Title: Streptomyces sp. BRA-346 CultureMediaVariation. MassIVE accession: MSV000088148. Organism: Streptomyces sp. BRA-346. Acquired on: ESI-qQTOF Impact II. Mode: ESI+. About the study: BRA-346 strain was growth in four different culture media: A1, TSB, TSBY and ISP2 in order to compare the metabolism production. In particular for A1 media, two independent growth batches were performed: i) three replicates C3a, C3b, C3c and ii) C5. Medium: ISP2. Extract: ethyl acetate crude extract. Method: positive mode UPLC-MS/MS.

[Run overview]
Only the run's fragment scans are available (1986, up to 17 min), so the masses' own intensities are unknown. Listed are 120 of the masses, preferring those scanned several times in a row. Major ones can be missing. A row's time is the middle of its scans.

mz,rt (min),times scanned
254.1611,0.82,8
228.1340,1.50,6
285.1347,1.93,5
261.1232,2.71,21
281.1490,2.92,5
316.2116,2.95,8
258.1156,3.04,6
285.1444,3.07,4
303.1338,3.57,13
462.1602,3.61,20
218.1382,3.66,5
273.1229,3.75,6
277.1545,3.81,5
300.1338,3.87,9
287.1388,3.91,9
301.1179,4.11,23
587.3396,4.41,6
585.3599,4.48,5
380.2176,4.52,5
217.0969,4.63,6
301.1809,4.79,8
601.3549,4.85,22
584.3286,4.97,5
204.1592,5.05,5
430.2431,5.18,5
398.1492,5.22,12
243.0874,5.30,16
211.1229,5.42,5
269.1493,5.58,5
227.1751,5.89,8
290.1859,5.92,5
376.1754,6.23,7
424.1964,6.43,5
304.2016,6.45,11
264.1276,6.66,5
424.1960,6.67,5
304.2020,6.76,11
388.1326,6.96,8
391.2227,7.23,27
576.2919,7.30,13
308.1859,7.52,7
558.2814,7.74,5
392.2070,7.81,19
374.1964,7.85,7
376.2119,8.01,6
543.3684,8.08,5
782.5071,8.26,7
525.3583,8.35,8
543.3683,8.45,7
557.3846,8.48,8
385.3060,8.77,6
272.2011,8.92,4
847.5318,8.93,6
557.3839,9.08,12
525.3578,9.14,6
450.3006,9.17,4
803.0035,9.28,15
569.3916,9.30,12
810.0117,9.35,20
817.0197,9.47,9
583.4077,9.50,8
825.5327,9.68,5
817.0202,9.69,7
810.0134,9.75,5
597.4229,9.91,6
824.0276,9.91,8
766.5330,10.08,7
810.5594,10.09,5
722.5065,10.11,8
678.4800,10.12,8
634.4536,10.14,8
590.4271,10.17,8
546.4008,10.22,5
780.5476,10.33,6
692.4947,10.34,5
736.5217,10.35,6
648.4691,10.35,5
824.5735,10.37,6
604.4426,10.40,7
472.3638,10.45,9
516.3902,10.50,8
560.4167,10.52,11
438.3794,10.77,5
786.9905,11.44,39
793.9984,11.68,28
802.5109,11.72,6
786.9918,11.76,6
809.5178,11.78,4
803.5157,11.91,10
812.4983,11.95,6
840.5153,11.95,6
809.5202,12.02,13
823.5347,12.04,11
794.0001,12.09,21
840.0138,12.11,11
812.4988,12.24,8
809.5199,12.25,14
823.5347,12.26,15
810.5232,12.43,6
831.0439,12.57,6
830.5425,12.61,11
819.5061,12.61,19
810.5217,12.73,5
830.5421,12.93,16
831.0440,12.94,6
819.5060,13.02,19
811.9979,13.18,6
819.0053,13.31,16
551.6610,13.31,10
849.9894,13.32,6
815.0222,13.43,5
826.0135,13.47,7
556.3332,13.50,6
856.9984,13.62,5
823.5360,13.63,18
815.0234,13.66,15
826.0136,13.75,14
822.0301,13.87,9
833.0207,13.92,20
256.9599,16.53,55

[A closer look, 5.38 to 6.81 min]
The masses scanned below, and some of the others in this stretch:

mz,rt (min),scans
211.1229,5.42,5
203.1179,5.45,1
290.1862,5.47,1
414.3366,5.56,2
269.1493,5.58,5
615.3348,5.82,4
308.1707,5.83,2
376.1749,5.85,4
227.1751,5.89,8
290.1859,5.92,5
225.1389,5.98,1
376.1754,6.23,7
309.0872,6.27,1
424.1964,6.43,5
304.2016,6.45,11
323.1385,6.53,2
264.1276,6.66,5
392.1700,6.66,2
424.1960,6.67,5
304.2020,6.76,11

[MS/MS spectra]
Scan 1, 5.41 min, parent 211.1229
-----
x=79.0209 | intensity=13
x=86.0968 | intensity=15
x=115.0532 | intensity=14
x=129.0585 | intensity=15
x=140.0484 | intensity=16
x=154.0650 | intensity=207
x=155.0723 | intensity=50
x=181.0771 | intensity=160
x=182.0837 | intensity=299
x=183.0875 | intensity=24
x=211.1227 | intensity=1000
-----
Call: Tentatively 1-propyl-9H-pyrido[3,4-b]indole, CCCc1nccc2c1[nH]c1ccccc12 (C14H14N2, [M+H]+). (p = 0.67).
Ranked candidates for C14H14N2 [M+H]+: 1-propyl-9H-pyrido[3,4-b]indole, CCCc1nccc2c1[nH]c1ccccc12 0.67 | other 0.33

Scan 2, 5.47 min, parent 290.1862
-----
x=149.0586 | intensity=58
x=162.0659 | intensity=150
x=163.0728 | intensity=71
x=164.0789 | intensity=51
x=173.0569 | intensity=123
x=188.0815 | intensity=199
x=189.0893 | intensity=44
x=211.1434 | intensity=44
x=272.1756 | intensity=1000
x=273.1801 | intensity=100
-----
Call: Mass differences fit H2O to 272.1756. Best ion formula, uncertain: C16H24N3O2+. (p = 0.76)

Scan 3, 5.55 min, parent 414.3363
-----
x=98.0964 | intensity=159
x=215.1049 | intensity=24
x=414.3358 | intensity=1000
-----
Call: Best ion formula, uncertain: C27H44NO2+. This scan alone may not settle the call. (p = 0.88).
Ranked candidates for C27H43NO2 [M+H]+: Veralkamine, CC1CCC(C(C)C2(C)C3=CCC4C(CC=C5CC(O)CCC54C)C3CC2O)NC1 0.34 | Ziebeimine, CC1CCC2C(C)C3=C(CN2C1)C1CC2C(CC(O)C4CC(O)CCC42C)C1CC3 0.15 | CC1CCC2C(C)C3C(CC4C5CC=C6CC(O)CCC6(C)C5CCC43C)ON2C1 0.03 | other 0.48

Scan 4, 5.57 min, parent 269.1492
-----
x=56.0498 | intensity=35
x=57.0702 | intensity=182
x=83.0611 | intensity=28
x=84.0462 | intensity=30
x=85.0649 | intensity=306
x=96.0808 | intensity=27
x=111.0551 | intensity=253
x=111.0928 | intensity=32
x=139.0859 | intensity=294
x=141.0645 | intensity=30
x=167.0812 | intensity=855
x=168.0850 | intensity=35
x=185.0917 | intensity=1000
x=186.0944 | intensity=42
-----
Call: C13H21N2O4+; most likely C13H20N2O4 as [M+H]+. No structure assigned. (p = 0.86) Class: Carboxylic acids and derivatives.

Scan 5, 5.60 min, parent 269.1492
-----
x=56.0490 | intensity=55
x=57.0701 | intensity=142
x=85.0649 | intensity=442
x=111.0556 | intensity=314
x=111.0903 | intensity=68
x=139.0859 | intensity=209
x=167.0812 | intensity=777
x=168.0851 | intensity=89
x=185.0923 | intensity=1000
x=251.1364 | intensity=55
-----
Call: C13H21N2O4+; most likely C13H20N2O4 as [M+H]+. No structure assigned. (p = 0.86) Class: Carboxylic acids and derivatives.

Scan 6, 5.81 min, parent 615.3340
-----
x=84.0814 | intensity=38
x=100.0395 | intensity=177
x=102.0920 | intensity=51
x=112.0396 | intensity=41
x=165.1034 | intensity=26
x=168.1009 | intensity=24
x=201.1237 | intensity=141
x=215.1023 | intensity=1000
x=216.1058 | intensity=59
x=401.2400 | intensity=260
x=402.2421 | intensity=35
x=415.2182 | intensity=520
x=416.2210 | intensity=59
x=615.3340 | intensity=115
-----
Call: C27H47N6O10+; most likely C27H46N6O10 as [M+H]+. No structure assigned. (p = 0.97) Class: Macrolactams.

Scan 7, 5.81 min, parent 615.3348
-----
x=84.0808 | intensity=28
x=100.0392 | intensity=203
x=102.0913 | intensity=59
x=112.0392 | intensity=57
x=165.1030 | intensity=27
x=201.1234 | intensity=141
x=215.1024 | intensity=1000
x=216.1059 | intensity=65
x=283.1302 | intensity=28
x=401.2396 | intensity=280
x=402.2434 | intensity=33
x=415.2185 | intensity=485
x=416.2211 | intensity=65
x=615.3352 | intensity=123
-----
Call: C27H47N6O10+; most likely C27H46N6O10 as [M+H]+. No structure assigned. (p = 0.97) Class: Macrolactams.

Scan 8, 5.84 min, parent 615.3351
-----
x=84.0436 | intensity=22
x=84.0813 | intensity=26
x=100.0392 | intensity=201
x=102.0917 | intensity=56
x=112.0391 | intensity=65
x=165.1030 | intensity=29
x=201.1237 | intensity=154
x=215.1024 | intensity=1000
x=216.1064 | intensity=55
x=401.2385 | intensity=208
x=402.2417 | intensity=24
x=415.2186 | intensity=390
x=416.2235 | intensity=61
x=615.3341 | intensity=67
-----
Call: C27H47N6O10+; most likely C27H46N6O10 as [M+H]+. No structure assigned. (p = 0.97) Class: Macrolactams.

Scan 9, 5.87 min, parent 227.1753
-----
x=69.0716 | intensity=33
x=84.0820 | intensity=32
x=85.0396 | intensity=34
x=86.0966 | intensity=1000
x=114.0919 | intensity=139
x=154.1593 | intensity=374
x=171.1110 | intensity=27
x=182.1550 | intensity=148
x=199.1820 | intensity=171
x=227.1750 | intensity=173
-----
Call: The ion is C12H23N2O2+. (p = 1.00) Class: Carboxylic acids and derivatives.

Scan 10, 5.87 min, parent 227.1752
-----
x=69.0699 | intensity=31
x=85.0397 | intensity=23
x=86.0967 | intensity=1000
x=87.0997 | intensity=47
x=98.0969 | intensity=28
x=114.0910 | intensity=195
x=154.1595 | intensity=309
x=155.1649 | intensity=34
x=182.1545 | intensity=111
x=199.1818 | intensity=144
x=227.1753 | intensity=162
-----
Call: The ion is C12H23N2O2+. (p = 1.00)

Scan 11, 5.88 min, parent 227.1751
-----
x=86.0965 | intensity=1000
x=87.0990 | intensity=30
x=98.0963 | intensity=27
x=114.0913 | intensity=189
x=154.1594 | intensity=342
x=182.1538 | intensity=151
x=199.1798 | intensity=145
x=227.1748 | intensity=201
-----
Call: The ion is C12H23N2O2+. (p = 1.00) Class: Carboxylic acids and derivatives.

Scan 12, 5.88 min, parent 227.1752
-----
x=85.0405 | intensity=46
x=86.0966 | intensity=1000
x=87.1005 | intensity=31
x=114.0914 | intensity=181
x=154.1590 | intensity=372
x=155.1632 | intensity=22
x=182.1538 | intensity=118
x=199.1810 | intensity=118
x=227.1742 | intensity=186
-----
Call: The ion is C12H23N2O2+. (p = 1.00) Class: Carboxylic acids and derivatives.

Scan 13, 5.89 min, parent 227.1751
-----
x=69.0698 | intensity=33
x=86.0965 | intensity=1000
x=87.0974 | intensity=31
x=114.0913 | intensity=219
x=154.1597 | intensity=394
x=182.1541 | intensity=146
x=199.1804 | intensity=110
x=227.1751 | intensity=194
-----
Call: The ion is C12H23N2O2+. (p = 1.00) Class: Carboxylic acids and derivatives.

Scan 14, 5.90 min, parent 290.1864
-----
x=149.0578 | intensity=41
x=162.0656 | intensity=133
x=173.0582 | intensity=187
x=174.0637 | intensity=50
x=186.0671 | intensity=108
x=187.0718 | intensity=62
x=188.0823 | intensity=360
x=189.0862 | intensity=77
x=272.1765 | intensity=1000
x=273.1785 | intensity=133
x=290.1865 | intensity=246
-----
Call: Best ion formula, uncertain: C16H24N3O2+. (p = 0.76)

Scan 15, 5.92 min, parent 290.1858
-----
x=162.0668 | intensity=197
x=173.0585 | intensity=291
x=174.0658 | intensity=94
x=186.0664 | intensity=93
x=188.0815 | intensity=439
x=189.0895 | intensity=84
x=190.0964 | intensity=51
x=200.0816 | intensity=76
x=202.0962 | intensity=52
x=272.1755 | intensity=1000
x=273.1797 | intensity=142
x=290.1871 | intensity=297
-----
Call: Best ion formula, uncertain: C16H24N3O2+. (p = 0.76)

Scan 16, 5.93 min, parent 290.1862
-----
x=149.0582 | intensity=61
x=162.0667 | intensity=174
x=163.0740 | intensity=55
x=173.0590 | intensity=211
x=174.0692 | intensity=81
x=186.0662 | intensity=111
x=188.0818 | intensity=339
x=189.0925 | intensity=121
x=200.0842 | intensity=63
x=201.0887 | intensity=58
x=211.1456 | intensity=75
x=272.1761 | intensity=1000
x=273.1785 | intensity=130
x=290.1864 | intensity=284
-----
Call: Best ion formula, uncertain: C16H24N3O2+. (p = 0.76)

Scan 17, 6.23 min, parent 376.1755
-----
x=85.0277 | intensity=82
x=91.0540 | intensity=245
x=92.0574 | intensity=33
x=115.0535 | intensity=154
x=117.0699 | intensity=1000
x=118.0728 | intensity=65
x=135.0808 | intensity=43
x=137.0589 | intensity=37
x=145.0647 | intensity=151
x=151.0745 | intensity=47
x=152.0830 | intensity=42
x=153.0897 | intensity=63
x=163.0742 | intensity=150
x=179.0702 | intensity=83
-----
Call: Best ion formula, uncertain: C20H26NO6+. (p = 0.66)

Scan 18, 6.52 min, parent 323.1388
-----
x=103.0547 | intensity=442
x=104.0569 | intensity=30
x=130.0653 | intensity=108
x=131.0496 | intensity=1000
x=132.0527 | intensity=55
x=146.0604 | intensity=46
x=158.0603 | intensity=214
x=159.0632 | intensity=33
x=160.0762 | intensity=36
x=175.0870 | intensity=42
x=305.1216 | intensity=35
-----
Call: Tentatively O=C(C=Cc1ccccc1)NCCC1(O)C(=O)Nc2ccccc21 (C19H18N2O3, [M+H]+). (p = 0.68).
Ranked candidates for C19H18N2O3 [M+H]+: O=C(C=Cc1ccccc1)NCCC1(O)C(=O)Nc2ccccc21 0.68 | other 0.32

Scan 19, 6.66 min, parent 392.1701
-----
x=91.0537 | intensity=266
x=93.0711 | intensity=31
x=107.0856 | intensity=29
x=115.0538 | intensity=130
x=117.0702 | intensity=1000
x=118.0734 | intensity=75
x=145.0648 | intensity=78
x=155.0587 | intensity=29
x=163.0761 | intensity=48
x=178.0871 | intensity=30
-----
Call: Fragments with one fitting formula: 117.0702 C9H9+, 115.0538 C9H7+, 91.0537 C7H7+.

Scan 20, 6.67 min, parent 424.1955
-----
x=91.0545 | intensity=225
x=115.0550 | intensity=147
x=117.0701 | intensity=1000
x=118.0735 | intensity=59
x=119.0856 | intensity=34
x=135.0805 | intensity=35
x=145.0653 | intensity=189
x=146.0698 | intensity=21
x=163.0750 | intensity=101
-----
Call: Best ion formula, uncertain: C21H30NO8+. (p = 0.60)

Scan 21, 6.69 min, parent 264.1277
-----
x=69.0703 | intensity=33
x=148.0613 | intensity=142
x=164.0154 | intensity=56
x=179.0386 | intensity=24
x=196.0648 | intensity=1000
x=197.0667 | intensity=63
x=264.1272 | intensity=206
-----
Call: C12H18N5S+; most likely C12H17N5S as [M+H]+. No structure assigned. (p = 0.99). Class: Imidazopyrimidines.
Ranked candidates for C12H17N5S [M+H]+: CSc1nc(NCC=C(C)C)c2ncn(C)c2n1 0.48 | CSc1nc(NCC=C(C)C)c2c(ncn2C)n1 0.05 | CSc1nc(NCC=C(C)C)c2n[nH]c(C)c2n1 0.03 | CSc1nc(NCC=C(C)C)c2[nH]c(C)nc2n1 (in silico) 0.03 | other 0.41

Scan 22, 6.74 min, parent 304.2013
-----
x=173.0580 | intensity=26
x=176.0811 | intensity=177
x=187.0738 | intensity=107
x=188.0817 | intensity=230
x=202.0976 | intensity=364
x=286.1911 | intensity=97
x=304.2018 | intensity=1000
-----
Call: C17H26N3O2+; most likely C17H25N3O2 as [M+H]+. No structure assigned. (p = 0.90)

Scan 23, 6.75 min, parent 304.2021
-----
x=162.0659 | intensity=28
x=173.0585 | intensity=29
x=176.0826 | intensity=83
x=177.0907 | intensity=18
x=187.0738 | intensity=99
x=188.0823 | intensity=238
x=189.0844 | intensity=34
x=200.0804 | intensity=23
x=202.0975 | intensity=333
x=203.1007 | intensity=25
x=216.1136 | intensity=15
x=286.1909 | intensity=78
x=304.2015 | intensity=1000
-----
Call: C17H26N3O2+; most likely C17H25N3O2 as [M+H]+. No structure assigned. (p = 0.90)

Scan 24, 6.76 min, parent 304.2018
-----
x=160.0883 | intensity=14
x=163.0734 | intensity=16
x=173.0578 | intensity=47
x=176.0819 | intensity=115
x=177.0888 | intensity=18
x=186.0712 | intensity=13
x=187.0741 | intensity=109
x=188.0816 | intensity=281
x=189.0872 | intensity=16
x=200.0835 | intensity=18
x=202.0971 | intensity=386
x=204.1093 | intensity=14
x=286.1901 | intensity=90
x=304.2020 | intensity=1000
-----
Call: C17H26N3O2+; most likely C17H25N3O2 as [M+H]+. No structure assigned. (p = 0.90)

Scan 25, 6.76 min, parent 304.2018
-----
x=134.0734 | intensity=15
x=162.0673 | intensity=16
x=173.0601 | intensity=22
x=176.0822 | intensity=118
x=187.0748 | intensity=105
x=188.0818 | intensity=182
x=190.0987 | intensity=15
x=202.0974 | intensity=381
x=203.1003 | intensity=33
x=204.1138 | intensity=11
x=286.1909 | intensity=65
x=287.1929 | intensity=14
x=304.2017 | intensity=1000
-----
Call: C17H26N3O2+; most likely C17H25N3O2 as [M+H]+. No structure assigned. (p = 0.90)

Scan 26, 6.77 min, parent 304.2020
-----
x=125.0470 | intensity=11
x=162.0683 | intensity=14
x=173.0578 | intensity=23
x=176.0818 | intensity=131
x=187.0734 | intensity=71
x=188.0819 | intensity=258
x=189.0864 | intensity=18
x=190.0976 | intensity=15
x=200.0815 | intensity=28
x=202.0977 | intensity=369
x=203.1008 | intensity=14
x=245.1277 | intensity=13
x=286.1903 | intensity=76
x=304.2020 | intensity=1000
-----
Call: C17H26N3O2+; most likely C17H25N3O2 as [M+H]+. No structure assigned. (p = 0.90)

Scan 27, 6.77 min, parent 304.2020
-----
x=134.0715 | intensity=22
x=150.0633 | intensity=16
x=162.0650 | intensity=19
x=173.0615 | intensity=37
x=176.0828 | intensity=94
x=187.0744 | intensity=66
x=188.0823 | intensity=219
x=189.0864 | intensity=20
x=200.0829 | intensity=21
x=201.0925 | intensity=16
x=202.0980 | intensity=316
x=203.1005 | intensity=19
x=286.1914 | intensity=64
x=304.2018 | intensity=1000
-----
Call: C17H26N3O2+; most likely C17H25N3O2 as [M+H]+. No structure assigned. (p = 0.90)

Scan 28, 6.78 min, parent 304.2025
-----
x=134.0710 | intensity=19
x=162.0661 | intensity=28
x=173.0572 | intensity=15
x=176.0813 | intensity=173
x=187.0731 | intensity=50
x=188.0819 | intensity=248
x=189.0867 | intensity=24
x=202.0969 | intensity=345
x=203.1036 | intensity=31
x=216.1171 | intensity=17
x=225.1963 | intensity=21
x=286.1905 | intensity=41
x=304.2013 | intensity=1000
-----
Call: C17H26N3O2+; most likely C17H25N3O2 as [M+H]+. No structure assigned. (p = 0.90)

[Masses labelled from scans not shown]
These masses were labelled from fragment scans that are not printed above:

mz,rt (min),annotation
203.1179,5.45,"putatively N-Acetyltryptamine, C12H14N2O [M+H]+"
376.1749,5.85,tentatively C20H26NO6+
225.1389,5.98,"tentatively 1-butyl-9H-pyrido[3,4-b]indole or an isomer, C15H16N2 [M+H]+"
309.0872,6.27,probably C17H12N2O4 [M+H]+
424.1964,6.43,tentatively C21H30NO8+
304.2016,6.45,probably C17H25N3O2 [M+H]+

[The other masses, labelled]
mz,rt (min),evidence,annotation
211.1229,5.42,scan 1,"tentatively 1-propyl-9H-pyrido[3,4-b]indole, C14H14N2 [M+H]+"
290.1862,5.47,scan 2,tentatively C16H24N3O2+
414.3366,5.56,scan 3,tentatively C27H44NO2+
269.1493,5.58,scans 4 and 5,probably C13H20N2O4 [M+H]+
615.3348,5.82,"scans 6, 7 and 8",probably C27H46N6O10 [M+H]+
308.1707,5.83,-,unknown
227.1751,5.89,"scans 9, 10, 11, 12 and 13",C12H23N2O2+
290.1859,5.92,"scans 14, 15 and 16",tentatively C16H24N3O2+
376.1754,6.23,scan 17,tentatively C20H26NO6+
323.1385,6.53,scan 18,"tentatively O=C(C=Cc1ccccc1)NCCC1(O)C(=O)Nc2ccccc21, C19H18N2O3 [M+H]+"
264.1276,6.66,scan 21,probably C12H17N5S [M+H]+
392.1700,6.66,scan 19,unknown
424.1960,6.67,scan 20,tentatively C21H30NO8+
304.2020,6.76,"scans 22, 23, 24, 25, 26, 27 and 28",probably C17H25N3O2 [M+H]+